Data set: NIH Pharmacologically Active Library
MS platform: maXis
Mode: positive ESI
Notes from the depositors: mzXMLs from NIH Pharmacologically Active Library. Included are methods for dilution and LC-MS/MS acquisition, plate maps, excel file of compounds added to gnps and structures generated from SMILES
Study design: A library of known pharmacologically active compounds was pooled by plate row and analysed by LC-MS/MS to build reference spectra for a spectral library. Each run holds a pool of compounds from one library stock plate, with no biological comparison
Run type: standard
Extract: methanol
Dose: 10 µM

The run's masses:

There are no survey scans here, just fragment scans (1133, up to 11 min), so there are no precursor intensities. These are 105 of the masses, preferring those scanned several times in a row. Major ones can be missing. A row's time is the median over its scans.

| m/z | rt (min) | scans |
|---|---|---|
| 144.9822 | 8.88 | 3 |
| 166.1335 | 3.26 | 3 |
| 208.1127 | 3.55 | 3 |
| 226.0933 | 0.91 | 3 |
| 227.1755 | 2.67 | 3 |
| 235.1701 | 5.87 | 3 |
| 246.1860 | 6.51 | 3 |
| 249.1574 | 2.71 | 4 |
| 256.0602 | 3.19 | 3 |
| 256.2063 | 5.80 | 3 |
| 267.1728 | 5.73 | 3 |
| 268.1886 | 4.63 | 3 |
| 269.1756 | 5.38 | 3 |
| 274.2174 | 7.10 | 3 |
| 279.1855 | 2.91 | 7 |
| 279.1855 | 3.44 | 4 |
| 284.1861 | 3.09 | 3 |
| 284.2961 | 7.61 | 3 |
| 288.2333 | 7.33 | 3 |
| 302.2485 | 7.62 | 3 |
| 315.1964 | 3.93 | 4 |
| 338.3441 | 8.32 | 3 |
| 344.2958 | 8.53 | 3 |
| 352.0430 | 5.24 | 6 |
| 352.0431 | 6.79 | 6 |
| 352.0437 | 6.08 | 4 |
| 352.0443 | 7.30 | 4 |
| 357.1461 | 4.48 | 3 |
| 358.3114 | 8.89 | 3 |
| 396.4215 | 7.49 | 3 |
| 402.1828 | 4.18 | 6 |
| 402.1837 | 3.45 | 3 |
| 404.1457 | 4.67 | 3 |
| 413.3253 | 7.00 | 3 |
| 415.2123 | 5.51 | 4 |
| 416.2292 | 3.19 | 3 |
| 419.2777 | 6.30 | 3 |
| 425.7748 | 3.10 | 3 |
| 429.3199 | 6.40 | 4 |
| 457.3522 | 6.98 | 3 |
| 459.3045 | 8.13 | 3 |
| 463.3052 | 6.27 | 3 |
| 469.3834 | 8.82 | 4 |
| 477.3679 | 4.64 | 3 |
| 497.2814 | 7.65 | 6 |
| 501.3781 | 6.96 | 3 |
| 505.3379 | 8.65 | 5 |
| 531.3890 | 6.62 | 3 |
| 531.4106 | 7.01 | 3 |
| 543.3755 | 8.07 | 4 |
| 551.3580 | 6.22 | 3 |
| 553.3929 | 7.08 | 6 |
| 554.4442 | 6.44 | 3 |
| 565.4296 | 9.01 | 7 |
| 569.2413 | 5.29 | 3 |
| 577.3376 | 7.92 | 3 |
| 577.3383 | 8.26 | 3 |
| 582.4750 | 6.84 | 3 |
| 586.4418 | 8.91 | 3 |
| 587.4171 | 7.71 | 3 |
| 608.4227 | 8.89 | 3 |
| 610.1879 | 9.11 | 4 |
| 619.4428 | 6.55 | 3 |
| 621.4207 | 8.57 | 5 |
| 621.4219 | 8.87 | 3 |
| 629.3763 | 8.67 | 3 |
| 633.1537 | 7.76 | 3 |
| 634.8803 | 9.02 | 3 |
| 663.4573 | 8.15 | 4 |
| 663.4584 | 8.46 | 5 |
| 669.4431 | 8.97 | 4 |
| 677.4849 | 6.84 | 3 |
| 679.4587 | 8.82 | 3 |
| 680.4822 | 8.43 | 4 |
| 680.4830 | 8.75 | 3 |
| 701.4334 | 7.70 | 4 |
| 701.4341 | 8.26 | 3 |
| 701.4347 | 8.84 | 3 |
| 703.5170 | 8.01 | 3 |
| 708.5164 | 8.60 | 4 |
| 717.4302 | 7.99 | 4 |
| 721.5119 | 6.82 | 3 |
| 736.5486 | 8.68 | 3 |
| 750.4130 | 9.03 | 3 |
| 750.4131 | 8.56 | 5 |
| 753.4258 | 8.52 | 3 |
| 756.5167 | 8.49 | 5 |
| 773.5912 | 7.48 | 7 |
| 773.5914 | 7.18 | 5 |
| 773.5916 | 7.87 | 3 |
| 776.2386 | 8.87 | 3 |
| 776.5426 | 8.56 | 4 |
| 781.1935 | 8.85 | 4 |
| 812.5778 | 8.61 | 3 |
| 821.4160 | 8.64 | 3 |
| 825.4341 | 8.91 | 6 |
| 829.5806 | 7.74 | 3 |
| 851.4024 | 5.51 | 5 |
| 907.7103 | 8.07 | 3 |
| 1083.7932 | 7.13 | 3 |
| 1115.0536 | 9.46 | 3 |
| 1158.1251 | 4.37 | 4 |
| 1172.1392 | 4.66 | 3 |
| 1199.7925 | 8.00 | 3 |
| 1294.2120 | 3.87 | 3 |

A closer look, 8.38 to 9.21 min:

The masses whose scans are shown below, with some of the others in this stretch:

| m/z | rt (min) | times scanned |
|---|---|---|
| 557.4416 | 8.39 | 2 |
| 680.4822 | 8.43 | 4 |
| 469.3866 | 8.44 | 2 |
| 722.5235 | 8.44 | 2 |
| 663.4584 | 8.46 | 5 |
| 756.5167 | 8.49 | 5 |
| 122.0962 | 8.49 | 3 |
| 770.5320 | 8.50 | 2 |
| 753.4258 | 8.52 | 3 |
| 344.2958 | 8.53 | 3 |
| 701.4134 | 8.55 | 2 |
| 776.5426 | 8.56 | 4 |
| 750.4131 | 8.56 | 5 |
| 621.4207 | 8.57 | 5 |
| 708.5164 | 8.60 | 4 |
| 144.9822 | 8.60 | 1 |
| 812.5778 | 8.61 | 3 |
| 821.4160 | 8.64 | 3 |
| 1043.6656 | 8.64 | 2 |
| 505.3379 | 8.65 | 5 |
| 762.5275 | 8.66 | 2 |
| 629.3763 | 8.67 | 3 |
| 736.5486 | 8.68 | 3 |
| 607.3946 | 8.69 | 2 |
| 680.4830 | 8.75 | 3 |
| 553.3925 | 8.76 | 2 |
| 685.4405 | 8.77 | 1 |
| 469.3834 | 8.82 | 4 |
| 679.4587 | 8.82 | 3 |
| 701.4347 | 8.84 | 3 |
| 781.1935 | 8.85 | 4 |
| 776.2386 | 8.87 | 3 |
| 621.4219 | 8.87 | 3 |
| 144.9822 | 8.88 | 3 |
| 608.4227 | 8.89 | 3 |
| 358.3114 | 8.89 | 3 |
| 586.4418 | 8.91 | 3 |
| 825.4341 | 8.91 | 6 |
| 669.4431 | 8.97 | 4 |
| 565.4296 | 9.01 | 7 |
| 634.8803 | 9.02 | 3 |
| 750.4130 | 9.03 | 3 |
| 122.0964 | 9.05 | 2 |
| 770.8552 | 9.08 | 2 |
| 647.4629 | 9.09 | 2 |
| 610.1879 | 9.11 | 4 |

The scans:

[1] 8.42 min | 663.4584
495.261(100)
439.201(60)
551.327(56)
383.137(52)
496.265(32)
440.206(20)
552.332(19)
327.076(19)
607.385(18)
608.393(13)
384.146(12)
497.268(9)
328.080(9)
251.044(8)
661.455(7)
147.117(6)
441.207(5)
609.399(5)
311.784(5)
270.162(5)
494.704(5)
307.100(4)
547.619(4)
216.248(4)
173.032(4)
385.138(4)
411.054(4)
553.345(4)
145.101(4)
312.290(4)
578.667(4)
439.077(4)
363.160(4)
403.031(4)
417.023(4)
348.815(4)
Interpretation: Likely Tris(2,4-di-tert-butylphenyl)phosphate, CC(C)(C)c1ccc(OP(=O)(Oc2ccc(C(C)(C)C)cc2C(C)(C)C)Oc2ccc(C(C)(C)C)cc2C(C)(C)C)c(C(C)(C)C)c1 (C42H63O4P, [M+H]+). Confidence 0.85. Class: Organic phosphoric acids and derivatives.
Chance of each structure for C42H63O4P [M+H]+: Tris(2,4-di-tert-butylphenyl)phosphate, CC(C)(C)c1ccc(OP(=O)(Oc2ccc(C(C)(C)C)cc2C(C)(C)C)Oc2ccc(C(C)(C)C)cc2C(C)(C)C)c(C(C)(C)C)c1 0.85; other 0.15
Peak assignments: 147.117: C11H15+; 251.044: C12H12O4P+; 383.137: C22H24O4P+; 439.201: C26H32O4P+; 495.261: C30H40O4P+; 551.327: C34H48O4P+; 553.345: C34H50O4P+; 607.385: C38H56O4P+ (C4H8 lost)

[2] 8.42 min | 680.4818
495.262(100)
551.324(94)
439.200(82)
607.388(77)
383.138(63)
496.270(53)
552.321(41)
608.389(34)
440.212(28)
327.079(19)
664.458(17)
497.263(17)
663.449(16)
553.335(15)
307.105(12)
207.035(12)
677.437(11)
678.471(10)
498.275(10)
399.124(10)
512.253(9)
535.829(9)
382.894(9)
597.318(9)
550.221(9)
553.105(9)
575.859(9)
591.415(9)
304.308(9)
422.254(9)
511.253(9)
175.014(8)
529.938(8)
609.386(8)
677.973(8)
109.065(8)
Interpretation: Comes out with scan 1, and together they fit one molecule, C42H63O4P, as [M+H]+ there and [M+NH4]+ here. The ion is then C42H67NO4P+.
Peak assignments: 109.065: C7H9O+; 175.014: C6H8O4P+; 383.138: C22H24O4P+; 439.200: C26H32O4P+; 495.262: C30H40O4P+; 551.324: C34H48O4P+; 552.321: C33H47NO4P+; 607.388: C38H56O4P+ (C4H11N lost); 663.449: C42H64O4P+ (NH3 lost)

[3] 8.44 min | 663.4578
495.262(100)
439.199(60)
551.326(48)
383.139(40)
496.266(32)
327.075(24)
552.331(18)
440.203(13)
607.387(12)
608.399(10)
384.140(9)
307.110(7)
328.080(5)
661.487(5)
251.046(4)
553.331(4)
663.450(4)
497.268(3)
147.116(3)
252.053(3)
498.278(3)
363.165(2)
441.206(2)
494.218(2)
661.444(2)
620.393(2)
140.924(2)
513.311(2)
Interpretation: Likely Tris(2,4-di-tert-butylphenyl)phosphate, CC(C)(C)c1ccc(OP(=O)(Oc2ccc(C(C)(C)C)cc2C(C)(C)C)Oc2ccc(C(C)(C)C)cc2C(C)(C)C)c(C(C)(C)C)c1 (C42H63O4P, [M+H]+). Confidence 0.86. Class: Organic phosphoric acids and derivatives.
Chance of each structure for C42H63O4P [M+H]+: Tris(2,4-di-tert-butylphenyl)phosphate, CC(C)(C)c1ccc(OP(=O)(Oc2ccc(C(C)(C)C)cc2C(C)(C)C)Oc2ccc(C(C)(C)C)cc2C(C)(C)C)c(C(C)(C)C)c1 0.86; other 0.14
Peak assignments: 327.075: C18H16O4P+; 383.139: C22H24O4P+; 439.199: C26H32O4P+; 495.262: C30H40O4P+; 551.326: C34H48O4P+; 607.387: C38H56O4P+ (C4H8 lost); 663.450: C42H64O4P+ (precursor)

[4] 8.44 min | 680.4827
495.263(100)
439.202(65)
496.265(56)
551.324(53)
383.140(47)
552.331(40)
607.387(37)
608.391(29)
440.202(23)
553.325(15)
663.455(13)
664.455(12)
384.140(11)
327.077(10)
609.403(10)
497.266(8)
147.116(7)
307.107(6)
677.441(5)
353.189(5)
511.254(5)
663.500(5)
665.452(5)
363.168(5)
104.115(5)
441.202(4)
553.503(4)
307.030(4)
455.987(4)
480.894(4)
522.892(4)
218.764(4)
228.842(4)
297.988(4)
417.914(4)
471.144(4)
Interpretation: Comes out with scan 1, and the two masses fit one molecule, C42H63O4P, as [M+H]+ there and [M+NH4]+ here. So this ion is probably C42H67NO4P+.
Peak assignments: 147.116: C11H15+; 363.168: C20H28O4P+; 383.140: C22H24O4P+; 439.202: C26H32O4P+; 440.202: C25H31NO4P+; 495.263: C30H40O4P+; 496.265: C29H39NO4P+; 551.324: C34H48O4P+; 607.387: C38H56O4P+ (C4H11N lost); 608.391: C37H55NO4P+ (C5H12 lost); 609.403: C38H58O4P+ (C4H9N lost); 663.455: C42H64O4P+ (NH3 lost)

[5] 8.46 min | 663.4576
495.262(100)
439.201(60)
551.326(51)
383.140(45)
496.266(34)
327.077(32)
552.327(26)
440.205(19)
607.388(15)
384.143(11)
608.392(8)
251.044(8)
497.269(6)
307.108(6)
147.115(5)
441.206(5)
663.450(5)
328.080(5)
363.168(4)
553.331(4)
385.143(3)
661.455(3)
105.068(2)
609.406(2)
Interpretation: Likely Tris(2,4-di-tert-butylphenyl)phosphate, CC(C)(C)c1ccc(OP(=O)(Oc2ccc(C(C)(C)C)cc2C(C)(C)C)Oc2ccc(C(C)(C)C)cc2C(C)(C)C)c(C(C)(C)C)c1 (C42H63O4P, [M+H]+). Confidence 0.83.
Chance of each structure for C42H63O4P [M+H]+: Tris(2,4-di-tert-butylphenyl)phosphate, CC(C)(C)c1ccc(OP(=O)(Oc2ccc(C(C)(C)C)cc2C(C)(C)C)Oc2ccc(C(C)(C)C)cc2C(C)(C)C)c(C(C)(C)C)c1 0.83; other 0.17
Peak assignments: 147.115: C11H15+; 251.044: C12H12O4P+; 383.140: C22H24O4P+; 439.201: C26H32O4P+; 495.262: C30H40O4P+; 551.326: C34H48O4P+; 607.388: C38H56O4P+ (C4H8 lost); 663.450: C42H64O4P+ (precursor)

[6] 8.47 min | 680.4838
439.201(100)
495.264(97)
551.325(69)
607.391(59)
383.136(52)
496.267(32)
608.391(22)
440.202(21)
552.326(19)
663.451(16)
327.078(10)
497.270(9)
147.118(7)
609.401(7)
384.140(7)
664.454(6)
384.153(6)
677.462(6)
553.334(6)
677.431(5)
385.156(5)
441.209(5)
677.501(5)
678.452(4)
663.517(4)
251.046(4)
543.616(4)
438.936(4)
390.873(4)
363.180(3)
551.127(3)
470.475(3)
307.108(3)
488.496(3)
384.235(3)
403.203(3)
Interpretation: Comes out with scan 1, and together they fit one molecule, C42H63O4P, as [M+H]+ there and [M+NH4]+ here. That would make the ion C42H67NO4P+.
Peak assignments: 147.118: C11H15+; 383.136: C22H24O4P+; 385.156: C22H26O4P+; 439.201: C26H32O4P+; 495.264: C30H40O4P+; 551.325: C34H48O4P+; 607.391: C38H56O4P+ (C4H11N lost); 608.391: C37H55NO4P+ (C5H12 lost); 609.401: C38H58O4P+ (C4H9N lost); 663.451: C42H64O4P+ (NH3 lost)

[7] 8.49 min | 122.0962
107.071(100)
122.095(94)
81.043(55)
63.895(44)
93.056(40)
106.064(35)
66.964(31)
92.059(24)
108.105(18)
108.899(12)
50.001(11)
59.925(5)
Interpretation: The ion is C8H12N+. Much of the strong signal is not assigned to this ion.

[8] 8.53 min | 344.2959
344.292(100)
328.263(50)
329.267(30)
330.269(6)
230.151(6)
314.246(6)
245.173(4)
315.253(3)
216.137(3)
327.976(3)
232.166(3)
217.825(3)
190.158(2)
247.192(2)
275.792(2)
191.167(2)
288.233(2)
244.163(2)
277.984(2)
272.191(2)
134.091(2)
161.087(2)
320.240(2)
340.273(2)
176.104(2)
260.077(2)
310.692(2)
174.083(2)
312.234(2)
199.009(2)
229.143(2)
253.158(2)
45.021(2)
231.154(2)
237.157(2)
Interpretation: Best ion formula, uncertain: C23H38NO+. A better scan would help confirm this. Confidence 0.74.
Peak assignments: 190.158: C13H20N+; 216.137: C14H18NO+; 230.151: C15H20NO+; 288.233: C19H30NO+ (C4H8 lost); 314.246: C21H32NO+ (C2H6 lost); 328.263: C22H34NO+ (CH4 lost); 344.292: C23H38NO+ (precursor)

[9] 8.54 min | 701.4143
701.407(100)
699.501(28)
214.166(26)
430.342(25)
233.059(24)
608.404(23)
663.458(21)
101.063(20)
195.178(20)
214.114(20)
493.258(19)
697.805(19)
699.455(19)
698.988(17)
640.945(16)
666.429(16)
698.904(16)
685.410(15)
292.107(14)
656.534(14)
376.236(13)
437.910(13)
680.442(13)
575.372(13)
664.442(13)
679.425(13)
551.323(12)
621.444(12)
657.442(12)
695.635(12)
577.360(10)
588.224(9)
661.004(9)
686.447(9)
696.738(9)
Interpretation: Best ion formula, uncertain: C42H63KO4P+. Another ion of the same compound would help confirm this.

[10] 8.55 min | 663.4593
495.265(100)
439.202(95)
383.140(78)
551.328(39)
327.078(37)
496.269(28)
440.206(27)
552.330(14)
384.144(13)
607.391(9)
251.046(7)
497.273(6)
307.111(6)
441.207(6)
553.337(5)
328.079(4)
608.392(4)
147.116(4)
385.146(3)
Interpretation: Likely Tris(2,4-di-tert-butylphenyl)phosphate, CC(C)(C)c1ccc(OP(=O)(Oc2ccc(C(C)(C)C)cc2C(C)(C)C)Oc2ccc(C(C)(C)C)cc2C(C)(C)C)c(C(C)(C)C)c1 (C42H63O4P, [M+H]+). Confidence 0.82.
Chance of each structure for C42H63O4P [M+H]+: Tris(2,4-di-tert-butylphenyl)phosphate, CC(C)(C)c1ccc(OP(=O)(Oc2ccc(C(C)(C)C)cc2C(C)(C)C)Oc2ccc(C(C)(C)C)cc2C(C)(C)C)c(C(C)(C)C)c1 0.82; other 0.18
Peak assignments: 383.140: C22H24O4P+; 439.202: C26H32O4P+; 495.265: C30H40O4P+; 551.328: C34H48O4P+; 553.337: C34H50O4P+; 607.391: C38H56O4P+ (C4H8 lost)

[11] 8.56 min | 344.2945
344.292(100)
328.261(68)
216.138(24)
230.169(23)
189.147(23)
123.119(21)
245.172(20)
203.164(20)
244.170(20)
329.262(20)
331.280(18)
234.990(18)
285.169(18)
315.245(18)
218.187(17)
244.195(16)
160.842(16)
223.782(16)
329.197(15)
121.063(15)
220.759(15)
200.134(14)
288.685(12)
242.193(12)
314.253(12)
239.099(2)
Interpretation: Best ion formula, uncertain: C23H38NO+. A better scan would help confirm this. Much of the strong signal is not assigned to this ion.

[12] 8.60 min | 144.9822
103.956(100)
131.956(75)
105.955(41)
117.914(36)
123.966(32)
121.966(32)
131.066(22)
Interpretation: Likely inorganic or metal-containing ion. A better scan would help confirm this. Confidence 0.65.

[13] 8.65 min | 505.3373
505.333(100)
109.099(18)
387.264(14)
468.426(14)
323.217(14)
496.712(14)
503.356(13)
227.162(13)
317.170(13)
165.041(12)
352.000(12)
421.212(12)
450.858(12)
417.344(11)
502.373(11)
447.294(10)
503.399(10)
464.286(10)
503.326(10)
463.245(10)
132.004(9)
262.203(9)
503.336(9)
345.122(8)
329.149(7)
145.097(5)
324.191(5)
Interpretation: Best ion formula, uncertain: C26H49O9+. This spectrum alone may not be enough to confirm it.

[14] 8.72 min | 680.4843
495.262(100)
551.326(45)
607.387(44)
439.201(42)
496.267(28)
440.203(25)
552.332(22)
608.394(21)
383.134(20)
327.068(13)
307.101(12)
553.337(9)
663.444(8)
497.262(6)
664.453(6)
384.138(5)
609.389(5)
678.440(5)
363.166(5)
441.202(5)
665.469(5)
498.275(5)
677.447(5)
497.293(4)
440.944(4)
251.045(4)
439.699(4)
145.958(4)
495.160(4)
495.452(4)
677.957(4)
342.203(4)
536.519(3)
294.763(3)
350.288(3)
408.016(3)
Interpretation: Likely Tris(2,4-di-tert-butylphenyl)phosphate, CC(C)(C)c1ccc(OP(=O)(Oc2ccc(C(C)(C)C)cc2C(C)(C)C)Oc2ccc(C(C)(C)C)cc2C(C)(C)C)c(C(C)(C)C)c1 (C42H63O4P, [M+NH4]+). Confidence 0.82.
Chance of each structure for C42H63O4P [M+NH4]+: Tris(2,4-di-tert-butylphenyl)phosphate, CC(C)(C)c1ccc(OP(=O)(Oc2ccc(C(C)(C)C)cc2C(C)(C)C)Oc2ccc(C(C)(C)C)cc2C(C)(C)C)c(C(C)(C)C)c1 0.82; other 0.18
Peak assignments: 439.201: C26H32O4P+; 495.262: C30H40O4P+; 498.275: C29H41NO4P+; 551.326: C34H48O4P+; 607.387: C38H56O4P+ (C4H11N lost); 663.444: C42H64O4P+ (NH3 lost); 664.453: C41H63NO4P+ (CH4 lost)

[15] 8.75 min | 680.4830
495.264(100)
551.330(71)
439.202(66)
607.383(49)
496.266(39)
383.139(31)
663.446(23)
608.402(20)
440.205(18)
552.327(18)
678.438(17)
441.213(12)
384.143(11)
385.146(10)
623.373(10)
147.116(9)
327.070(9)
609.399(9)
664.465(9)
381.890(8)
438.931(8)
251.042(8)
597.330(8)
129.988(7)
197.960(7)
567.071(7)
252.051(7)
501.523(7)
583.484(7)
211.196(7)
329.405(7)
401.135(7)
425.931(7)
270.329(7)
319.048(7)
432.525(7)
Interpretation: Likely Tris(2,4-di-tert-butylphenyl)phosphate, CC(C)(C)c1ccc(OP(=O)(Oc2ccc(C(C)(C)C)cc2C(C)(C)C)Oc2ccc(C(C)(C)C)cc2C(C)(C)C)c(C(C)(C)C)c1 (C42H63O4P, [M+NH4]+). Confidence 0.81.
Chance of each structure for C42H63O4P [M+NH4]+: Tris(2,4-di-tert-butylphenyl)phosphate, CC(C)(C)c1ccc(OP(=O)(Oc2ccc(C(C)(C)C)cc2C(C)(C)C)Oc2ccc(C(C)(C)C)cc2C(C)(C)C)c(C(C)(C)C)c1 0.81; other 0.19
Peak assignments: 147.116: C11H15+; 383.139: C22H24O4P+; 439.202: C26H32O4P+; 441.213: C26H34O4P+; 495.264: C30H40O4P+; 551.330: C34H48O4P+; 552.327: C33H47NO4P+; 583.484: C42H63O+ (H4NO3P lost); 607.383: C38H56O4P+ (C4H11N lost); 609.399: C38H58O4P+ (C4H9N lost); 663.446: C42H64O4P+ (NH3 lost)

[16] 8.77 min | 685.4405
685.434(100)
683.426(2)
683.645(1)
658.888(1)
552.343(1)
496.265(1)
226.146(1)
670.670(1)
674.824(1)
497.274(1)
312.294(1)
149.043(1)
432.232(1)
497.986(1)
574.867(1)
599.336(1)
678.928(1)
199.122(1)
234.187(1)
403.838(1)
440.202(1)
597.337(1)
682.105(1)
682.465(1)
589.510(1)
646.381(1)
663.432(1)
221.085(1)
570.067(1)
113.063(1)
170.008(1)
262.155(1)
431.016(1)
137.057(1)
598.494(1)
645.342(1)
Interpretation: Best ion formula, uncertain: C42H63NaO4P+. Another ion of the same compound would help confirm this.

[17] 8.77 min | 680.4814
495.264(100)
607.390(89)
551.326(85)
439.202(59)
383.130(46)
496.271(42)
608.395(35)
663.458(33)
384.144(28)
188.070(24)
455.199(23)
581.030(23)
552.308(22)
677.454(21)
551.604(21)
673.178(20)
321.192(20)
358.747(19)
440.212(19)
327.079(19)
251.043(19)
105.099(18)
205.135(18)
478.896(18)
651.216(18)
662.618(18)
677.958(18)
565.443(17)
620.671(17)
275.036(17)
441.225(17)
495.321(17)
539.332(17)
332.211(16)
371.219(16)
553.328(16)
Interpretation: Tentatively Tris(2,4-di-tert-butylphenyl)phosphate, CC(C)(C)c1ccc(OP(=O)(Oc2ccc(C(C)(C)C)cc2C(C)(C)C)Oc2ccc(C(C)(C)C)cc2C(C)(C)C)c(C(C)(C)C)c1 (C42H63O4P, [M+NH4]+). Confidence 0.56.
Chance of each structure for C42H63O4P [M+NH4]+: Tris(2,4-di-tert-butylphenyl)phosphate, CC(C)(C)c1ccc(OP(=O)(Oc2ccc(C(C)(C)C)cc2C(C)(C)C)Oc2ccc(C(C)(C)C)cc2C(C)(C)C)c(C(C)(C)C)c1 0.56; other 0.44
Peak assignments: 439.202: C26H32O4P+; 495.264: C30H40O4P+; 539.332: C33H48O4P+; 551.326: C34H48O4P+; 607.390: C38H56O4P+ (C4H11N lost); 663.458: C42H64O4P+ (NH3 lost)

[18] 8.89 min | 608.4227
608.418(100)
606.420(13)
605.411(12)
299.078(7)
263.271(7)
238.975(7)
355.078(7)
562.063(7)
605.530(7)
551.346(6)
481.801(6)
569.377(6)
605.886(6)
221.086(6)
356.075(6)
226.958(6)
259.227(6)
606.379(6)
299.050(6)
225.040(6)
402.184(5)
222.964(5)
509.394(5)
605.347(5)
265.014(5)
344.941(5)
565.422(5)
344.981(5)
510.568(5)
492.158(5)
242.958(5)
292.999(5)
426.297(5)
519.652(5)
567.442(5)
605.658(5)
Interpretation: Best ion formula, uncertain: C36H60NNaO3P+. Another ion of the same compound would help confirm this.

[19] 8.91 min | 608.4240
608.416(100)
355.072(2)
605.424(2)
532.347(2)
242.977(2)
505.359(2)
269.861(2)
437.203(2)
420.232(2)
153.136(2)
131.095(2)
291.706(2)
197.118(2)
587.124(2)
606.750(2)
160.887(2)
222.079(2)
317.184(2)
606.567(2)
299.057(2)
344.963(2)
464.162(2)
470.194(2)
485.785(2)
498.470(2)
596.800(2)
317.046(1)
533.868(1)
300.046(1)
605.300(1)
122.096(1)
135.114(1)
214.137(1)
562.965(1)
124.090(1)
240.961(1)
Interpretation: Best ion formula, uncertain: C36H60NNaO3P+. Another ion of the same compound would help confirm this.

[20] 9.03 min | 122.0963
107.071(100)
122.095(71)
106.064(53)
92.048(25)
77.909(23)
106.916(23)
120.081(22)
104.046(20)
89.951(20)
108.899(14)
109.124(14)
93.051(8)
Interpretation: The ion is C8H12N+. Much of the strong signal is not assigned to this ion.

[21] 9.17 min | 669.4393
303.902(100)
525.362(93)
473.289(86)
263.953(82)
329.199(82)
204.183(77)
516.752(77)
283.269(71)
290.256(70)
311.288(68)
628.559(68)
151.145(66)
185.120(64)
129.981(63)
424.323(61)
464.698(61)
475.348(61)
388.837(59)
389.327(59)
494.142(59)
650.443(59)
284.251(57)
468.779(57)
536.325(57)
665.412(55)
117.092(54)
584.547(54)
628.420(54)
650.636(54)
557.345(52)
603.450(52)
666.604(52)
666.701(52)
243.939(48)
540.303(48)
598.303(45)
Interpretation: Best ion formula, uncertain: C42H63NaO3P+. Another ion of the same compound would help confirm this.

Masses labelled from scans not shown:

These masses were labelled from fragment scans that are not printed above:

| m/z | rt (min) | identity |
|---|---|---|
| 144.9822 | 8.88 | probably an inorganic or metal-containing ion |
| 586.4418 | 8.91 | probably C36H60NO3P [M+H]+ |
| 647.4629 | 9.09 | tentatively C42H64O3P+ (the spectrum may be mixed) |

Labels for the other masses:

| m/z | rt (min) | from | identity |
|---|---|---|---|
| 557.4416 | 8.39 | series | likely an ethoxylated polymer, in a series 44.026 Da apart in neutral mass |
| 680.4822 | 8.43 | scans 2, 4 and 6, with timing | probably [M+NH4]+ of the molecule that gives 663.4584 (likely Tris(2,4-di-tert-butylphenyl)phosphate), usually a lab contaminant |
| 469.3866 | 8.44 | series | likely an ethoxylated polymer, in a series 44.026 Da apart in neutral mass |
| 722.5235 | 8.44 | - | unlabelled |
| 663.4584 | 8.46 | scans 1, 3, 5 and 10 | likely Tris(2,4-di-tert-butylphenyl)phosphate, C42H63O4P [M+H]+, usually a lab contaminant |
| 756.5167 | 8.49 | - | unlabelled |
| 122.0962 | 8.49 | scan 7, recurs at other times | probably C8H12N+ (the spectrum may be mixed) (perhaps background, or a peak's tail) |
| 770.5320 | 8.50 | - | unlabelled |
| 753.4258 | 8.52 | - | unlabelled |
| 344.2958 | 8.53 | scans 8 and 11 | tentatively C23H38NO+ |
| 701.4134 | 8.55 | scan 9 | tentatively C42H63KO4P+ |
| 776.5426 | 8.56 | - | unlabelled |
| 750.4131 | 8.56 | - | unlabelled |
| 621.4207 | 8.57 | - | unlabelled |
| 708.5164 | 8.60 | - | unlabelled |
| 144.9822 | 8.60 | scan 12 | probably an inorganic or metal-containing ion |
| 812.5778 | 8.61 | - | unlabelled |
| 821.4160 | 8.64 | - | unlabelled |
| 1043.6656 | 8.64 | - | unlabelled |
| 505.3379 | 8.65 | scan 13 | tentatively C26H49O9+ |
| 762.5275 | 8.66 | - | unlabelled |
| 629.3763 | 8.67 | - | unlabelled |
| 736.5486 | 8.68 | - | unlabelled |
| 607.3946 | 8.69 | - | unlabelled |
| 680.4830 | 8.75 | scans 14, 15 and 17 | likely Tris(2,4-di-tert-butylphenyl)phosphate, C42H63O4P [M+NH4]+, usually a lab contaminant |
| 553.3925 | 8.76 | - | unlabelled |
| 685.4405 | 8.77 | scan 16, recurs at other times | tentatively C42H63NaO4P+ (perhaps background, or a peak's tail) |
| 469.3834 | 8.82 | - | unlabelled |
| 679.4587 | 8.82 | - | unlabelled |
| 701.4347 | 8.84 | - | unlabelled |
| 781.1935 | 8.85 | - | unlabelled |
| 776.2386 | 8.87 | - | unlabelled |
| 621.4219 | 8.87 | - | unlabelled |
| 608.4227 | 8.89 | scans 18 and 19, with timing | probably [M+Na]+ of the molecule that gives 586.4418 (C36H60NO3P) |
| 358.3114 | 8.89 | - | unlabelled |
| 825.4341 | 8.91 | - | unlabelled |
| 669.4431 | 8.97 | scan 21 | tentatively C42H63NaO3P+ |
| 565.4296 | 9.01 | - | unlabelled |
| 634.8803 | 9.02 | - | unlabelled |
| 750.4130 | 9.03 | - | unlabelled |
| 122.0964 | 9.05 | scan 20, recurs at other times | probably C8H12N+ (the spectrum may be mixed) (perhaps background, or a peak's tail) |
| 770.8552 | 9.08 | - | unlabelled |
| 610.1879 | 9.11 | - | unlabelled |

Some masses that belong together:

- At 8.46 min, 2 masses probably come from one molecule, likely Tris(2,4-di-tert-butylphenyl)phosphate (C42H63O4P), usually a lab contaminant: 663.4584 [M+H]+ and 680.4822 [M+NH4]+.
- At 8.91 min, 2 masses probably come from one molecule, C36H60NO3P: 586.4418 [M+H]+ and 608.4227 [M+Na]+.